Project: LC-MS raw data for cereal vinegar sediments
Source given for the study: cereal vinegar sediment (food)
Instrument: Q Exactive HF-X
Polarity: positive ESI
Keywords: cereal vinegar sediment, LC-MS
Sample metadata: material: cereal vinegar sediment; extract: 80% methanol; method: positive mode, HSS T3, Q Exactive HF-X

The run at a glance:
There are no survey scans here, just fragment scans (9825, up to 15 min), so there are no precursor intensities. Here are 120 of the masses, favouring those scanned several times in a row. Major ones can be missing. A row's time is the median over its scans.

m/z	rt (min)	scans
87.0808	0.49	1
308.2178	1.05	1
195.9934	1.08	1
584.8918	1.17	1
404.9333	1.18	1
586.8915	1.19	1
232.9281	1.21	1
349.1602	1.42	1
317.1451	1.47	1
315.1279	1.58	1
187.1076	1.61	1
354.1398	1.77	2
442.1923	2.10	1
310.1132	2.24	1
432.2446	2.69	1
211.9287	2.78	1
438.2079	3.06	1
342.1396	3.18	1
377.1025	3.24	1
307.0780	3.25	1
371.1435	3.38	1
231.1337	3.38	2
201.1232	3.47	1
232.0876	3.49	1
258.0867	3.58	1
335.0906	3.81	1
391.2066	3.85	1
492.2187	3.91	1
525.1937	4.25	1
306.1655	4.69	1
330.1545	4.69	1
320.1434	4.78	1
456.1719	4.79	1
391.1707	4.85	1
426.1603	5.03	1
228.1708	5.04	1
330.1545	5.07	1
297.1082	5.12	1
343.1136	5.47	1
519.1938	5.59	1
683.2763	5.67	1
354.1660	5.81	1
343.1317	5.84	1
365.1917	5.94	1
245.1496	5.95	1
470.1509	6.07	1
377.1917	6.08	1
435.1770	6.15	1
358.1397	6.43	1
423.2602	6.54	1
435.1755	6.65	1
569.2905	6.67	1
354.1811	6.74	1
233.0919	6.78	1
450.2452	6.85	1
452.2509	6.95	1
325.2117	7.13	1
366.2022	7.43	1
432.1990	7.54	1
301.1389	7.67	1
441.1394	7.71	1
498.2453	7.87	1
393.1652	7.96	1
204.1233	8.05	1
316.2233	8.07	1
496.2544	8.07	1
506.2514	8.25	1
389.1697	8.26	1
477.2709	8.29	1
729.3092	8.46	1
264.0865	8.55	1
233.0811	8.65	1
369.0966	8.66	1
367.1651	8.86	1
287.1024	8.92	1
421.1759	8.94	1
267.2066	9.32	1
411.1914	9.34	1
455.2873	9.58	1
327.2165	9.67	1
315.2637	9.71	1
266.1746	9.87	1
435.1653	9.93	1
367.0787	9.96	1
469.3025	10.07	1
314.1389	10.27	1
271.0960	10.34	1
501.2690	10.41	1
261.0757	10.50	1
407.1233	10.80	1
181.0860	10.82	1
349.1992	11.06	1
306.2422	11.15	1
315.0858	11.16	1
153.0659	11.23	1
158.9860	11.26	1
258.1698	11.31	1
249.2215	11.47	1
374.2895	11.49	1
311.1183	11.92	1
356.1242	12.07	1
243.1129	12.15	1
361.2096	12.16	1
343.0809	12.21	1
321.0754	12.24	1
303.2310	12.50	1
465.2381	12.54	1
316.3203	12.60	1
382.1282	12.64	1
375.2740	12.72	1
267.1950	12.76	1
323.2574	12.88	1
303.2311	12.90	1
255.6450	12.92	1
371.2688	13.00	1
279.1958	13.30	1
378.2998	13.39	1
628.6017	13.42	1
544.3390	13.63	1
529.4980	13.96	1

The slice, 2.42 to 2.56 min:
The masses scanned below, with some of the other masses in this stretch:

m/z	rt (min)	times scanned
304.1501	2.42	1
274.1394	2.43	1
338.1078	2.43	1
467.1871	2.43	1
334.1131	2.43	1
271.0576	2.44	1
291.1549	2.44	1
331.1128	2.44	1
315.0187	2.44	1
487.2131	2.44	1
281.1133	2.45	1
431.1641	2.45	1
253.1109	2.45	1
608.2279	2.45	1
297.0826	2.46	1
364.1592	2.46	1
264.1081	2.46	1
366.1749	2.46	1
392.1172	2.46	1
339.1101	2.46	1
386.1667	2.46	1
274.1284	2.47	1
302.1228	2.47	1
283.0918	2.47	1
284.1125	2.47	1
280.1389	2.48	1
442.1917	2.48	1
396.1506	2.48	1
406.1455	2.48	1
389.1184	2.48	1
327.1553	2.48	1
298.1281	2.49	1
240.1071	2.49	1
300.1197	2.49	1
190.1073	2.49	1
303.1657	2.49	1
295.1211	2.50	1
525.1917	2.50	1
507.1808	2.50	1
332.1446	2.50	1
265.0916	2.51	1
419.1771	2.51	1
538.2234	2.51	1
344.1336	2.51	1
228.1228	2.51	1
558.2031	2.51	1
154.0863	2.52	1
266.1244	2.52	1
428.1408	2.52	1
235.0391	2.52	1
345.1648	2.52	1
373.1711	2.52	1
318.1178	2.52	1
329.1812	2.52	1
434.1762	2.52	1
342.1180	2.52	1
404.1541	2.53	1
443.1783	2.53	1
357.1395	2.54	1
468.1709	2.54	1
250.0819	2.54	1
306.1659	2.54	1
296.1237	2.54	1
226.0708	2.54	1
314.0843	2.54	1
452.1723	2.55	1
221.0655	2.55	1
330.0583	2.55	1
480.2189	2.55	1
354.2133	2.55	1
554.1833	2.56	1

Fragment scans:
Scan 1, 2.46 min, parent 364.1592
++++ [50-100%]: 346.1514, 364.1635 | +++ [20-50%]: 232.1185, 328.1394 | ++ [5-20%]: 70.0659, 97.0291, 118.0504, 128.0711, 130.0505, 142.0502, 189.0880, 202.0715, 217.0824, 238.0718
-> C15H26NO9+ fits the precursor's mass; [M+H]+ of C15H25NO9. Structure not assigned.
Peaks:
  70.0659: C4H8N+
  97.0291: C5H5O2+
  118.0504: C4H8NO3+
  128.0711: C6H10NO2+
  130.0505: C5H8NO3+
  142.0502: C6H8NO3+
  202.0715: C8H12NO5+
  232.1185: C10H18NO5+
  328.1394: C15H22NO7+ loss of 2 H2O
  346.1514: C15H24NO8+ loss of H2O
  364.1635: precursor

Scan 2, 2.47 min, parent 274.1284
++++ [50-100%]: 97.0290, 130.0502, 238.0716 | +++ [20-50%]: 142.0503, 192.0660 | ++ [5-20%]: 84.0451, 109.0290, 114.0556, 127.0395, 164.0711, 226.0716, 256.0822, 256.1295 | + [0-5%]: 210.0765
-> Ion formula probably C12H20NO6+. (p = 0.90).
Peaks:
  84.0451: C4H6NO+
  97.0290: C5H5O2+
  109.0290: C6H5O2+
  114.0556: C5H8NO2+
  127.0395: C6H7O3+
  130.0502: C5H8NO3+
  142.0503: C6H8NO3+
  164.0711: C9H10NO2+
  192.0660: C10H10NO3+
  210.0765: C10H12NO4+
  226.0716: C10H12NO5+

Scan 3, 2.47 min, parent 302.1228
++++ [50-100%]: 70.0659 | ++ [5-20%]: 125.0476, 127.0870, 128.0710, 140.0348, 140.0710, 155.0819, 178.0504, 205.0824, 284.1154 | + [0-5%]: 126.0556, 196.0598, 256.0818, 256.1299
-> Ion formula probably C13H20NO7+. This ion alone may not settle the call. (p = 0.67).
Peaks:
  70.0659: C4H8N+
  125.0476: C6H7NO2+•
  126.0556: C6H8NO2+
  128.0710: C6H10NO2+
  140.0348: C6H6NO3+
  140.0710: C7H10NO2+
  256.0818: C11H14NO6+ loss of C2H6O

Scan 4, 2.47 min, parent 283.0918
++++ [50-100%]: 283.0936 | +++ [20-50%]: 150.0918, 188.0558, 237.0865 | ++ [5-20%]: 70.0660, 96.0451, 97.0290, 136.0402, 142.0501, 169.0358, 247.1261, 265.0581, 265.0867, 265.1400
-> Ion formula probably C12H15N2O6+. (p = 0.57).
Peaks:
  70.0660: C4H8N+
  96.0451: C5H6NO+
  97.0290: C5H5O2+
  136.0402: C7H6NO2+
  142.0501: C6H8NO3+
  150.0918: C9H12NO+
  188.0558: C7H10NO5+ loss of C5H5NO
  283.0936: precursor

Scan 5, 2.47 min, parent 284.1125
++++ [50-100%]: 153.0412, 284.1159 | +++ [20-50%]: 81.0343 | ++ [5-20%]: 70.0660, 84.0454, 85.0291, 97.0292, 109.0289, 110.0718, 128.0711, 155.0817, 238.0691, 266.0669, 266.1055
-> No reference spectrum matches. No confident formula. Mass differences fit C8H13NO5 to 81.0343. Fragments with one fitting formula: 128.0711 C6H10NO2+, 110.0718 C5H8N3+, 109.0289 C6H5O2+, 97.0292 C5H5O2+, 85.0291 C4H5O2+, 84.0454 C4H6NO+, 81.0343 C5H5O+, 70.0660 C4H8N+. Possible markers: 70.0660 (proline immonium).

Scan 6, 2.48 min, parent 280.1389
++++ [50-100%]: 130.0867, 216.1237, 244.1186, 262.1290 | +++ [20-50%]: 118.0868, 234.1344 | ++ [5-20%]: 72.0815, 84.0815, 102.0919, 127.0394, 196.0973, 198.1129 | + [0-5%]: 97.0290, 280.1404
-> Level 3: related to the [M+H]+ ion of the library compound, CC(C)(C)C(N)C(=O)OCC(=O)C(O)C(O)C(O)CO, with -CH2 (-14.0157 Da). Formula C11H21NO7, [M+H]+. Treat the relationship as a lead only.
Peaks:
  72.0815: C4H10N+
  84.0815: C5H10N+
  97.0290: C5H5O2+
  102.0919: C5H12NO+
  118.0868: C5H12NO2+
  130.0867: C6H12NO2+
  196.0973: C10H14NO3+
  198.1129: C10H16NO3+
  216.1237: C10H18NO4+ loss of CH2O2 + H2O
  234.1344: C10H20NO5+ loss of CH2O2
  244.1186: C11H18NO5+ loss of 2 H2O
  262.1290: C11H20NO6+ loss of H2O
  280.1404: precursor

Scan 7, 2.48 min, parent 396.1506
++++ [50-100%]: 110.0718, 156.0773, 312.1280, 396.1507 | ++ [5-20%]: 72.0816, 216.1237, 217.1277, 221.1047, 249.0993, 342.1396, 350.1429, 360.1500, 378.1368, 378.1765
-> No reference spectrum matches. No confident formula. Fragments with one fitting formula: 156.0773 C6H10N3O2+, 110.0718 C5H8N3+, 72.0816 C4H10N+. Possible markers: 110.0718 (histidine immonium).

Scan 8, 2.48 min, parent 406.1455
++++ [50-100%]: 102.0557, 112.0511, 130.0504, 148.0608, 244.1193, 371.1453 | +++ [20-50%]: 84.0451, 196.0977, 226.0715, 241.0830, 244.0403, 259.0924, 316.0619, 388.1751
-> Likely formula C15H23N3O10 ([M+H]+, ion C15H24N3O10+). (p = 0.86). Class: Carboxylic acids and derivatives. This scan alone may not settle the call.
Peaks:
  84.0451: C4H6NO+
  102.0557: C4H8NO2+
  112.0511: C4H6N3O+
  130.0504: C5H8NO3+
  148.0608: C5H10NO4+
  196.0977: C10H14NO3+
  226.0715: C10H12NO5+
  241.0830: C10H13N2O5+
  244.1193: C11H18NO5+
Structure candidates for C15H23N3O10 [M+H]+, most likely first:
  0.44 H-gamma-Glu-gamma-Glu-Glu-OH, NC(CCC(=O)NC(CCC(=O)NC(CCC(=O)O)C(=O)O)C(=O)O)C(=O)O
  0.05 H-Glu-Glu-Glu-OH, NC(CCC(=O)O)C(=O)NC(CCC(=O)O)C(=O)NC(CCC(=O)O)C(=O)O
  0.04 NC(CCC(=O)NC(CCC(=O)O)C(=O)NC(CCC(=O)O)C(=O)O)C(=O)O
  0.03 NC(CCC(=O)O)C(=O)NC(CCC(=O)NC(CCC(=O)O)C(=O)O)C(=O)O
  0.44 something else

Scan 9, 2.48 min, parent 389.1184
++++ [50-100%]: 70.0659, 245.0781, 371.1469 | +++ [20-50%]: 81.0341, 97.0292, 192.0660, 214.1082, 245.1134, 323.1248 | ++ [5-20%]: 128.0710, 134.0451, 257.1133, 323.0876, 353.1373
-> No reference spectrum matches. No confident formula. Fragments with one fitting formula: 128.0710 C6H10NO2+, 97.0292 C5H5O2+, 81.0341 C5H5O+, 70.0659 C4H8N+. Possible markers: 70.0659 (proline immonium).

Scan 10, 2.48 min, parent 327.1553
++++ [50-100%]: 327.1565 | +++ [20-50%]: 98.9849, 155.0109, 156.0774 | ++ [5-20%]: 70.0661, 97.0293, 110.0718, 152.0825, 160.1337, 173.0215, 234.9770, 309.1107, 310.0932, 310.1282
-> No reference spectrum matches. No confident formula. Fragments with one fitting formula: 160.1337 C8H18NO2+, 156.0774 C6H10N3O2+, 152.0825 C7H10N3O+, 110.0718 C5H8N3+, 97.0293 C5H5O2+, 70.0661 C4H8N+. Possible markers: 110.0718 (histidine immonium), 70.0661 (proline immonium).

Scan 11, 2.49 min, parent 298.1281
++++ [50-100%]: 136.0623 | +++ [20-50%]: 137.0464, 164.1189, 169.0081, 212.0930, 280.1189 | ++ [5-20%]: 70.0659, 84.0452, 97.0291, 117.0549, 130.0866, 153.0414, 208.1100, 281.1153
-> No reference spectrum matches. No confident formula. Mass differences fit H2O to 280.1189. Fragments with one fitting formula: 164.1189 C9H14N3+, 137.0464 C5H5N4O+, 136.0623 C5H6N5+, 130.0866 C6H12NO2+, 117.0549 C5H9O3+, 97.0291 C5H5O2+, 84.0452 C4H6NO+, 70.0659 C4H8N+. Possible markers: 136.0623 (protonated adenine), 70.0659 (proline immonium).

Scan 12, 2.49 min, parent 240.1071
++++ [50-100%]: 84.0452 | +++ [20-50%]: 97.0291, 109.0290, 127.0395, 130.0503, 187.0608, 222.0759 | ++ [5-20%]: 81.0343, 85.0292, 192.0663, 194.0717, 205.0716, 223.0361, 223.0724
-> Ion formula probably C8H18NO7+. (p = 0.64).
Peaks:
  81.0343: C5H5O+
  85.0292: C4H5O2+
  97.0291: C5H5O2+
  109.0290: C6H5O2+
  127.0395: C6H7O3+
  187.0608: C8H11O5+ loss of 2 H2O + NH3
  205.0716: C8H13O6+ loss of H2O + NH3

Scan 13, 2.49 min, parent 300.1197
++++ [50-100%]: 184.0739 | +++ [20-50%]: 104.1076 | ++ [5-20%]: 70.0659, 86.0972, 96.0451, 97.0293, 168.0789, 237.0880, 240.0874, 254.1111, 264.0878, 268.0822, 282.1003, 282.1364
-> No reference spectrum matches. Candidate ion formulas, none certain: C12H18N3O6+ 0.72. Top candidate: [M+H]+ of C12H17N3O6. Assuming C12H18N3O6+: fragment formulas: 240.0874 C11H14NO5+, 237.0880 C11H13N2O4+, 104.1076 C5H14NO+, 97.0293 C5H5O2+, 96.0451 C5H6NO+, 86.0972 C5H12N+, 70.0659 C4H8N+. Mass differences fit C5H8O4 to 168.0789.

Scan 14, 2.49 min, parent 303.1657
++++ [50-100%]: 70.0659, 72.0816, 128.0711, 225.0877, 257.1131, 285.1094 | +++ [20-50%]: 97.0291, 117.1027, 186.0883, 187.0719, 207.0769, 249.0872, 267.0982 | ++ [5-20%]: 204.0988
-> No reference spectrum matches. No confident formula. Fragments with one fitting formula: 128.0711 C6H10NO2+, 117.1027 C5H13N2O+, 97.0291 C5H5O2+, 72.0816 C4H10N+, 70.0659 C4H8N+. Possible markers: 70.0659 (proline immonium).

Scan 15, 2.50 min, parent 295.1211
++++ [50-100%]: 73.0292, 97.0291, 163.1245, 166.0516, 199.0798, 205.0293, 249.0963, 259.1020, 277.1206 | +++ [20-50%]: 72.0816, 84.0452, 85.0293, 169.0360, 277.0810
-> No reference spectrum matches. No confident formula. Mass differences fit 2 H2O to 259.1020. Fragments with one fitting formula: 97.0291 C5H5O2+, 85.0293 C4H5O2+, 84.0452 C4H6NO+, 73.0292 C3H5O2+, 72.0816 C4H10N+. Possible markers: 84.0452 (glutamate or glutamine fragment).

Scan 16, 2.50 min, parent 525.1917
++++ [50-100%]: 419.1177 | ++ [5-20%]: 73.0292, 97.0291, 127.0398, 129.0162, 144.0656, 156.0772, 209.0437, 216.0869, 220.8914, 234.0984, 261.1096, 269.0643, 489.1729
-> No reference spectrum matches. No confident formula. Fragments with one fitting formula: 156.0772 C6H10N3O2+, 144.0656 C6H10NO3+, 127.0398 C6H7O3+, 97.0291 C5H5O2+, 73.0292 C3H5O2+.

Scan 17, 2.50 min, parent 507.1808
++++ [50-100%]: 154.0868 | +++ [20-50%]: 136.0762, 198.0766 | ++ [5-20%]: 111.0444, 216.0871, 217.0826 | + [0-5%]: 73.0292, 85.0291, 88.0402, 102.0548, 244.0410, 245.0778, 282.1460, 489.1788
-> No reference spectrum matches. No confident formula. Fragments with one fitting formula: 154.0868 C8H12NO2+, 136.0762 C8H10NO+, 111.0444 C6H7O2+. Possible markers: 136.0762 (tyrosine immonium).

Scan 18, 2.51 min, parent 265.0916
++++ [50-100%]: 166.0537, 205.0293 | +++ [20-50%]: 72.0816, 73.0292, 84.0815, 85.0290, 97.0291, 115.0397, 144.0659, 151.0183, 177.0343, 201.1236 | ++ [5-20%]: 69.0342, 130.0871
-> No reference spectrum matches. No confident formula. Mass differences fit C6H12O6 to 85.0290. Fragments with one fitting formula: 144.0659 C6H10NO3+, 130.0871 C6H12NO2+, 115.0397 C5H7O3+, 97.0291 C5H5O2+, 85.0290 C4H5O2+, 84.0815 C5H10N+, 73.0292 C3H5O2+, 72.0816 C4H10N+, 69.0342 C4H5O+. Possible markers: 84.0815 (lysine or pipecolate immonium).

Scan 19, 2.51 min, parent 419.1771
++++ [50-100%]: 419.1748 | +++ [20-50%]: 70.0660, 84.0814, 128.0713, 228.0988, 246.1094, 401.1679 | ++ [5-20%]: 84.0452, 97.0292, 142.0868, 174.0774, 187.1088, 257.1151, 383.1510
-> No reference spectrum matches. Candidate ion formulas, none certain: C16H27N4O9+ 0.72. Top candidate: [M+H]+ of C16H26N4O9. Assuming C16H27N4O9+: fragments: 401.1679 C16H25N4O8+, 257.1151 C11H17N2O5+, 246.1094 C9H16N3O5+, 228.0988 C9H14N3O4+, 187.1088 C8H15N2O3+, 174.0774 C7H12NO4+, 142.0868 C7H12NO2+, 128.0713 C6H10NO2+, 97.0292 C5H5O2+, 84.0814 C5H10N+, 84.0452 C4H6NO+, 70.0660 C4H8N+. Mass differences fit H2O to 401.1679.

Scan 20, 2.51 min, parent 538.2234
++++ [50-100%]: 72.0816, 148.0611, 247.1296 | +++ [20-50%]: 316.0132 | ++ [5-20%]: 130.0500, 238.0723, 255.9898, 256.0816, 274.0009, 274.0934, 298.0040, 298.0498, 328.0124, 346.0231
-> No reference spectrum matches. No confident formula. Fragments with one fitting formula: 148.0611 C5H10NO4+, 130.0500 C5H8NO3+, 72.0816 C4H10N+.

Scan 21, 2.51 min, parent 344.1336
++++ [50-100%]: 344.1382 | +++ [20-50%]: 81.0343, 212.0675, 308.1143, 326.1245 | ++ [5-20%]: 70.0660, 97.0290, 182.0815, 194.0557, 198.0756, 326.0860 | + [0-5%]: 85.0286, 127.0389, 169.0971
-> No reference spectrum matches. No confident formula. Mass differences fit H2O to 326.1245, 2 H2O to 308.1143, C6H10O4 to 198.0756, C6H10O5 to 182.0815. Fragments with one fitting formula: 97.0290 C5H5O2+, 85.0286 C4H5O2+, 81.0343 C5H5O+, 70.0660 C4H8N+. Possible markers: 70.0660 (proline immonium).

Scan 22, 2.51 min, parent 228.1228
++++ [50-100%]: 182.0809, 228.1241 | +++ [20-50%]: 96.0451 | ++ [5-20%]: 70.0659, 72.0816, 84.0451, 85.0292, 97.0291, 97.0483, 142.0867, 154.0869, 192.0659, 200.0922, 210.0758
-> Composition C11H18NO4+; not identified further. (p = 1.00).
Peaks:
  70.0659: C4H8N+
  72.0816: C4H10N+
  84.0451: C4H6NO+
  85.0292: C4H5O2+
  96.0451: C5H6NO+
  97.0291: C5H5O2+
  142.0867: C7H12NO2+ loss of C4H6O2
  154.0869: C8H12NO2+ loss of C3H6O2
  200.0922: C9H14NO4+ loss of C2H4
  228.1241: precursor

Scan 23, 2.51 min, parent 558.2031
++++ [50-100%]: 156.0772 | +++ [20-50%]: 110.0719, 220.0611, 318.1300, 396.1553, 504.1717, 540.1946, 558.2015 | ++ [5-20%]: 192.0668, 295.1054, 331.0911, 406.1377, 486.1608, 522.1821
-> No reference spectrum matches. No confident formula. Mass differences fit H2O to 540.1946. Fragments with one fitting formula: 156.0772 C6H10N3O2+, 110.0719 C5H8N3+. Possible markers: 110.0719 (histidine immonium).

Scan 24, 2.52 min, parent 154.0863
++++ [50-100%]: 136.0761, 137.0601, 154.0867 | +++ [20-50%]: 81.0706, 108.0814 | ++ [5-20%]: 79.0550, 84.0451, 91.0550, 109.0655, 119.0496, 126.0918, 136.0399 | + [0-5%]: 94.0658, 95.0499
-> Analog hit: Terrein | CC=CC1=CC(=O)C(O)C1O | [M+H]+ | delta -0.9840 | +HN -O. That gives C8H11NO2 ([M+H]+). Treat the relationship as a lead only.
Peaks:
  79.0550: C6H7+ loss of C2H5NO2
  81.0706: C6H9+ loss of C2H3NO2
  91.0550: C7H7+ loss of CH5NO2
  94.0658: C6H8N+ loss of C2H4O2
  95.0499: C6H7O+ loss of C2H5NO
  108.0814: C7H10N+ loss of CH2O2
  109.0655: C7H9O+ loss of CH3NO
  119.0496: C8H7O+ loss of H2O + NH3
  126.0918: C7H12NO+ loss of CO
  136.0761: C8H10NO+ loss of H2O
  137.0601: C8H9O2+ loss of NH3
  154.0867: precursor

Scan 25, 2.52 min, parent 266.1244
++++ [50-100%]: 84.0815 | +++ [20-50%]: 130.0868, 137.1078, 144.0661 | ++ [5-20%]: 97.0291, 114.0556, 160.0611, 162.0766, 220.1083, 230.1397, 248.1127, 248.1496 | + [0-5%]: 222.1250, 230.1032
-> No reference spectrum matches. Candidate ion formulas, none certain: C11H16N5O3+ 0.65; C10H20NO7+ 0.33. Top candidate: [M+H]+ of C11H15N5O3. Assuming C11H16N5O3+: fragments: 144.0661 C6H10NO3+, 137.1078 C8H13N2+, 130.0868 C6H12NO2+, 114.0556 C5H8NO2+, 97.0291 C5H5O2+, 84.0815 C5H10N+.

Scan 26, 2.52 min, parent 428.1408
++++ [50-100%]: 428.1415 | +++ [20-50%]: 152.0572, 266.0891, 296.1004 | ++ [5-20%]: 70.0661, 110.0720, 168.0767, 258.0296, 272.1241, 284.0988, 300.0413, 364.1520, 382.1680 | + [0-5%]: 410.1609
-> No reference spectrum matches. No confident formula. Mass differences fit C5H8O4 to 296.1004, C6H10O5 to 266.0891. Fragments with one fitting formula: 110.0720 C5H8N3+, 70.0661 C4H8N+. Possible markers: 110.0720 (histidine immonium), 70.0661 (proline immonium).

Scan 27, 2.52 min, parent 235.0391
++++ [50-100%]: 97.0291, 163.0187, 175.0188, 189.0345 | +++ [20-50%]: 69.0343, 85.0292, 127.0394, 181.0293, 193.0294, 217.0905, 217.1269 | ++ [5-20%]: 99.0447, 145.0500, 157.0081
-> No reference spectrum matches. No confident formula. Mass differences fit C2H2O to 193.0294, CH2O2 to 189.0345, C2H4O2 to 175.0188. Fragments with one fitting formula: 127.0394 C6H7O3+, 99.0447 C5H7O2+, 97.0291 C5H5O2+, 85.0292 C4H5O2+, 69.0343 C4H5O+.

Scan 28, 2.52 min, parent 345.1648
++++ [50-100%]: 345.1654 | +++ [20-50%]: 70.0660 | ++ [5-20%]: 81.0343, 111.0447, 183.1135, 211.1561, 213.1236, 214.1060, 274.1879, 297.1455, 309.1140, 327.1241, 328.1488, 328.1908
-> Ion formula probably C15H25N2O7+. This scan alone may not settle the call. (p = 0.64).
Peaks:
  70.0660: C4H8N+
  81.0343: C5H5O+
  111.0447: C6H7O2+
  183.1135: C9H15N2O2+
  213.1236: C10H17N2O3+
  297.1455: C14H21N2O5+ loss of CH4O2
  345.1654: precursor

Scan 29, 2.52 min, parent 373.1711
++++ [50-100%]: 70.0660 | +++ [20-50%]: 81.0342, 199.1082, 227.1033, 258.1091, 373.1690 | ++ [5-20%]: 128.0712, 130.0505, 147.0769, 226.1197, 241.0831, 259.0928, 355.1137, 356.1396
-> Likely formula C15H24N4O7 ([M+H]+, ion C15H25N4O7+). (p = 0.98). Class: Carboxylic acids and derivatives.
Peaks:
  70.0660: C4H8N+
  81.0342: C5H5O+
  128.0712: C6H10NO2+
  130.0505: C5H8NO3+
  147.0769: C5H11N2O3+
  199.1082: C9H15N2O3+
  226.1197: C10H16N3O3+
  227.1033: C10H15N2O4+
  241.0831: C10H13N2O5+
  258.1091: C10H16N3O5+
  259.0928: C10H15N2O6+

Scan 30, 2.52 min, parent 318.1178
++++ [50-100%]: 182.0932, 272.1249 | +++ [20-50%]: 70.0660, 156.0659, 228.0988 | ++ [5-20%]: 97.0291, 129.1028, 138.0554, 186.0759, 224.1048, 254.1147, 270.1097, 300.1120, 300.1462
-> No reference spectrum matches. No confident formula. Mass differences fit C5H8O4 to 186.0759, C6H10O5 to 156.0659, C6H12O6 to 138.0554. Fragments with one fitting formula: 156.0659 C7H10NO3+, 138.0554 C7H8NO2+, 129.1028 C6H13N2O+, 97.0291 C5H5O2+, 70.0660 C4H8N+. Possible markers: 70.0660 (proline immonium).

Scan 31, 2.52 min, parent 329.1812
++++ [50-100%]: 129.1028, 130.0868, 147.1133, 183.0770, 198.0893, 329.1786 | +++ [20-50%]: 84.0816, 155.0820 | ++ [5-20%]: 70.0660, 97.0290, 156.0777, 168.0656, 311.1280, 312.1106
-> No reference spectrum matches. Candidate ion formulas, none certain: C14H25N4O5+ 0.70. Top candidate: [M+H]+ of C14H24N4O5. Assuming C14H25N4O5+: assigned product ions: 183.0770 C8H11N2O3+, 168.0656 C8H10NO3+, 156.0777 C6H10N3O2+, 155.0820 C7H11N2O2+, 147.1133 C6H15N2O2+, 130.0868 C6H12NO2+, 129.1028 C6H13N2O+, 97.0290 C5H5O2+, 84.0816 C5H10N+, 70.0660 C4H8N+.

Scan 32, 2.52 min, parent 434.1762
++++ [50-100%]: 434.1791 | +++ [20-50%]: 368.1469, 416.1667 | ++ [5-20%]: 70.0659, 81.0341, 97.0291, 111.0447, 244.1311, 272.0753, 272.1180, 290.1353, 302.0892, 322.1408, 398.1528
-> Ion formula probably C17H28N3O10+. (p = 0.72).
Peaks:
  70.0659: C4H8N+
  81.0341: C5H5O+
  97.0291: C5H5O2+
  111.0447: C6H7O2+
  244.1311: C10H18N3O4+
  290.1353: C11H20N3O6+
  302.0892: C12H16NO8+
  322.1408: C15H20N3O5+
  368.1469: C16H22N3O7+
  416.1667: C17H26N3O9+ loss of H2O
  434.1791: precursor

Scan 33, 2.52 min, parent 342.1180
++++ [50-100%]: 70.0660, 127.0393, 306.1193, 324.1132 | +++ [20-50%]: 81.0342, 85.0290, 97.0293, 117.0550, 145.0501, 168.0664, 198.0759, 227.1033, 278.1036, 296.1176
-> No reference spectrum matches. No confident formula. Mass differences fit CH2O2 + H2O to 278.1036. Fragments with one fitting formula: 168.0664 C8H10NO3+, 127.0393 C6H7O3+, 117.0550 C5H9O3+, 97.0293 C5H5O2+, 85.0290 C4H5O2+, 81.0342 C5H5O+, 70.0660 C4H8N+. Possible markers: 70.0660 (proline immonium).

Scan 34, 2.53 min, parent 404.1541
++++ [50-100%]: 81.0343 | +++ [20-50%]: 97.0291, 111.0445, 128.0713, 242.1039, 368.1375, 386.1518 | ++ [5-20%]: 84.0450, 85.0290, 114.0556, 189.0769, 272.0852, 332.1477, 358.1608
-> Ion formula probably C17H26NO10+. (p = 0.52).
Peaks:
  81.0343: C5H5O+
  84.0450: C4H6NO+
  85.0290: C4H5O2+
  97.0291: C5H5O2+
  111.0445: C6H7O2+
  114.0556: C5H8NO2+
  128.0713: C6H10NO2+
  189.0769: C8H13O5+
  242.1039: C11H16NO5+
  332.1477: C15H24O8+•

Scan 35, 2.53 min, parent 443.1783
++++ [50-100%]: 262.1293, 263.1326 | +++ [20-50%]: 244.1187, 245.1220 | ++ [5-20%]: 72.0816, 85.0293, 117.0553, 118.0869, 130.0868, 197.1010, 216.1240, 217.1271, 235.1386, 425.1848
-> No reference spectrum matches. No confident formula. Fragments with one fitting formula: 130.0868 C6H12NO2+, 118.0869 C5H12NO2+, 117.0553 C5H9O3+, 85.0293 C4H5O2+, 72.0816 C4H10N+.

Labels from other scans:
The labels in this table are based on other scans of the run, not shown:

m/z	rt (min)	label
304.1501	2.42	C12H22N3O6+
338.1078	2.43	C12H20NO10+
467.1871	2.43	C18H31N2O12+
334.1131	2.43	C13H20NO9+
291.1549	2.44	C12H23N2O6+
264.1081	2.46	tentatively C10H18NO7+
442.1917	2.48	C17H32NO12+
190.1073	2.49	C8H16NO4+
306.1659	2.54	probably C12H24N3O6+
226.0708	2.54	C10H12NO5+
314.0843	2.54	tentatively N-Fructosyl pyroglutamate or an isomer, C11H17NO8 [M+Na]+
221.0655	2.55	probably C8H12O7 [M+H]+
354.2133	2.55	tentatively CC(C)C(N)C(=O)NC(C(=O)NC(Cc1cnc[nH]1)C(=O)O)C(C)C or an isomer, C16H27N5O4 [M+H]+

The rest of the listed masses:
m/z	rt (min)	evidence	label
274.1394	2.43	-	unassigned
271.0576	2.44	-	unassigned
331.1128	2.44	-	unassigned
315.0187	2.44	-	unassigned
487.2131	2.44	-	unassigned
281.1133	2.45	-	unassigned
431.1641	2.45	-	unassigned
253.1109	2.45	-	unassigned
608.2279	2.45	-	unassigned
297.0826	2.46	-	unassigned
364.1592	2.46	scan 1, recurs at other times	probably C15H25NO9 [M+H]+ (perhaps background, or a peak's tail)
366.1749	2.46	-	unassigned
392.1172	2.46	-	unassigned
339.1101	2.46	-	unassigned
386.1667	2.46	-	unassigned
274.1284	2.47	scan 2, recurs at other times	tentatively C12H20NO6+ (perhaps background, or a peak's tail)
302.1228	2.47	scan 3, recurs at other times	tentatively C13H20NO7+ (perhaps background, or a peak's tail)
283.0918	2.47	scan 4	tentatively C12H15N2O6+
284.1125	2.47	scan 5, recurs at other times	unassigned (perhaps background, or a peak's tail)
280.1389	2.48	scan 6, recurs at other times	probably C11H21NO7 [M+H]+ (perhaps background, or a peak's tail)
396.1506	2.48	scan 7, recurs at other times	unassigned (perhaps background, or a peak's tail)
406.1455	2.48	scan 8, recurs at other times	probably C15H23N3O10 [M+H]+ (perhaps background, or a peak's tail)
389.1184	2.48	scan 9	unassigned
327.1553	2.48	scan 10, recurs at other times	unassigned (perhaps background, or a peak's tail)
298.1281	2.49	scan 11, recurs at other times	unassigned (perhaps background, or a peak's tail)
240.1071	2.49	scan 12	tentatively C8H18NO7+
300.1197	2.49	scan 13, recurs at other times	unassigned (perhaps background, or a peak's tail)
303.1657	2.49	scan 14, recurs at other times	unassigned (perhaps background, or a peak's tail)
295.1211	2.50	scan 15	unassigned
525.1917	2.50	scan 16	unassigned
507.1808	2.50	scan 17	unassigned
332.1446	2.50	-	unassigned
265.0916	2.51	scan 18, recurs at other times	unassigned (perhaps background, or a peak's tail)
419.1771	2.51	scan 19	unassigned
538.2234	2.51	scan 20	unassigned
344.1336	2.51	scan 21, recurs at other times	unassigned (perhaps background, or a peak's tail)
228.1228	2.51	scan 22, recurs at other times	C11H18NO4+ (perhaps background, or a peak's tail)
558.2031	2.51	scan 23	unassigned
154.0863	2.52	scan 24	probably C8H11NO2 [M+H]+
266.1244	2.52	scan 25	unassigned
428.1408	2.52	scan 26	unassigned
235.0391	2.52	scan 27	unassigned
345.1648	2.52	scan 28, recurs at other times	tentatively C15H25N2O7+ (perhaps background, or a peak's tail)
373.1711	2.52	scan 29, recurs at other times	probably C15H24N4O7 [M+H]+ (perhaps background, or a peak's tail)
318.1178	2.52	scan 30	unassigned
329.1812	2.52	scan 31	unassigned
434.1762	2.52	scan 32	tentatively C17H28N3O10+
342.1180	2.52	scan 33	unassigned
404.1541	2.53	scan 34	tentatively C17H26NO10+
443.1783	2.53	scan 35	unassigned
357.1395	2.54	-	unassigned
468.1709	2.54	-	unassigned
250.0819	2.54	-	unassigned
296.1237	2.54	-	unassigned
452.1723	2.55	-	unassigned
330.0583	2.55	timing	probably [M+K]+ of the molecule that gives 314.0843 (tentatively N-Fructosyl pyroglutamate or an isomer)
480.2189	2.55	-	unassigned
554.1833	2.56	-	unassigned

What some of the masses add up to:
- At 2.54 min, 2 masses probably come from one molecule, tentatively N-Fructosyl pyroglutamate or an isomer (C11H17NO8): 314.0843 [M+Na]+ and 330.0583 [M+K]+.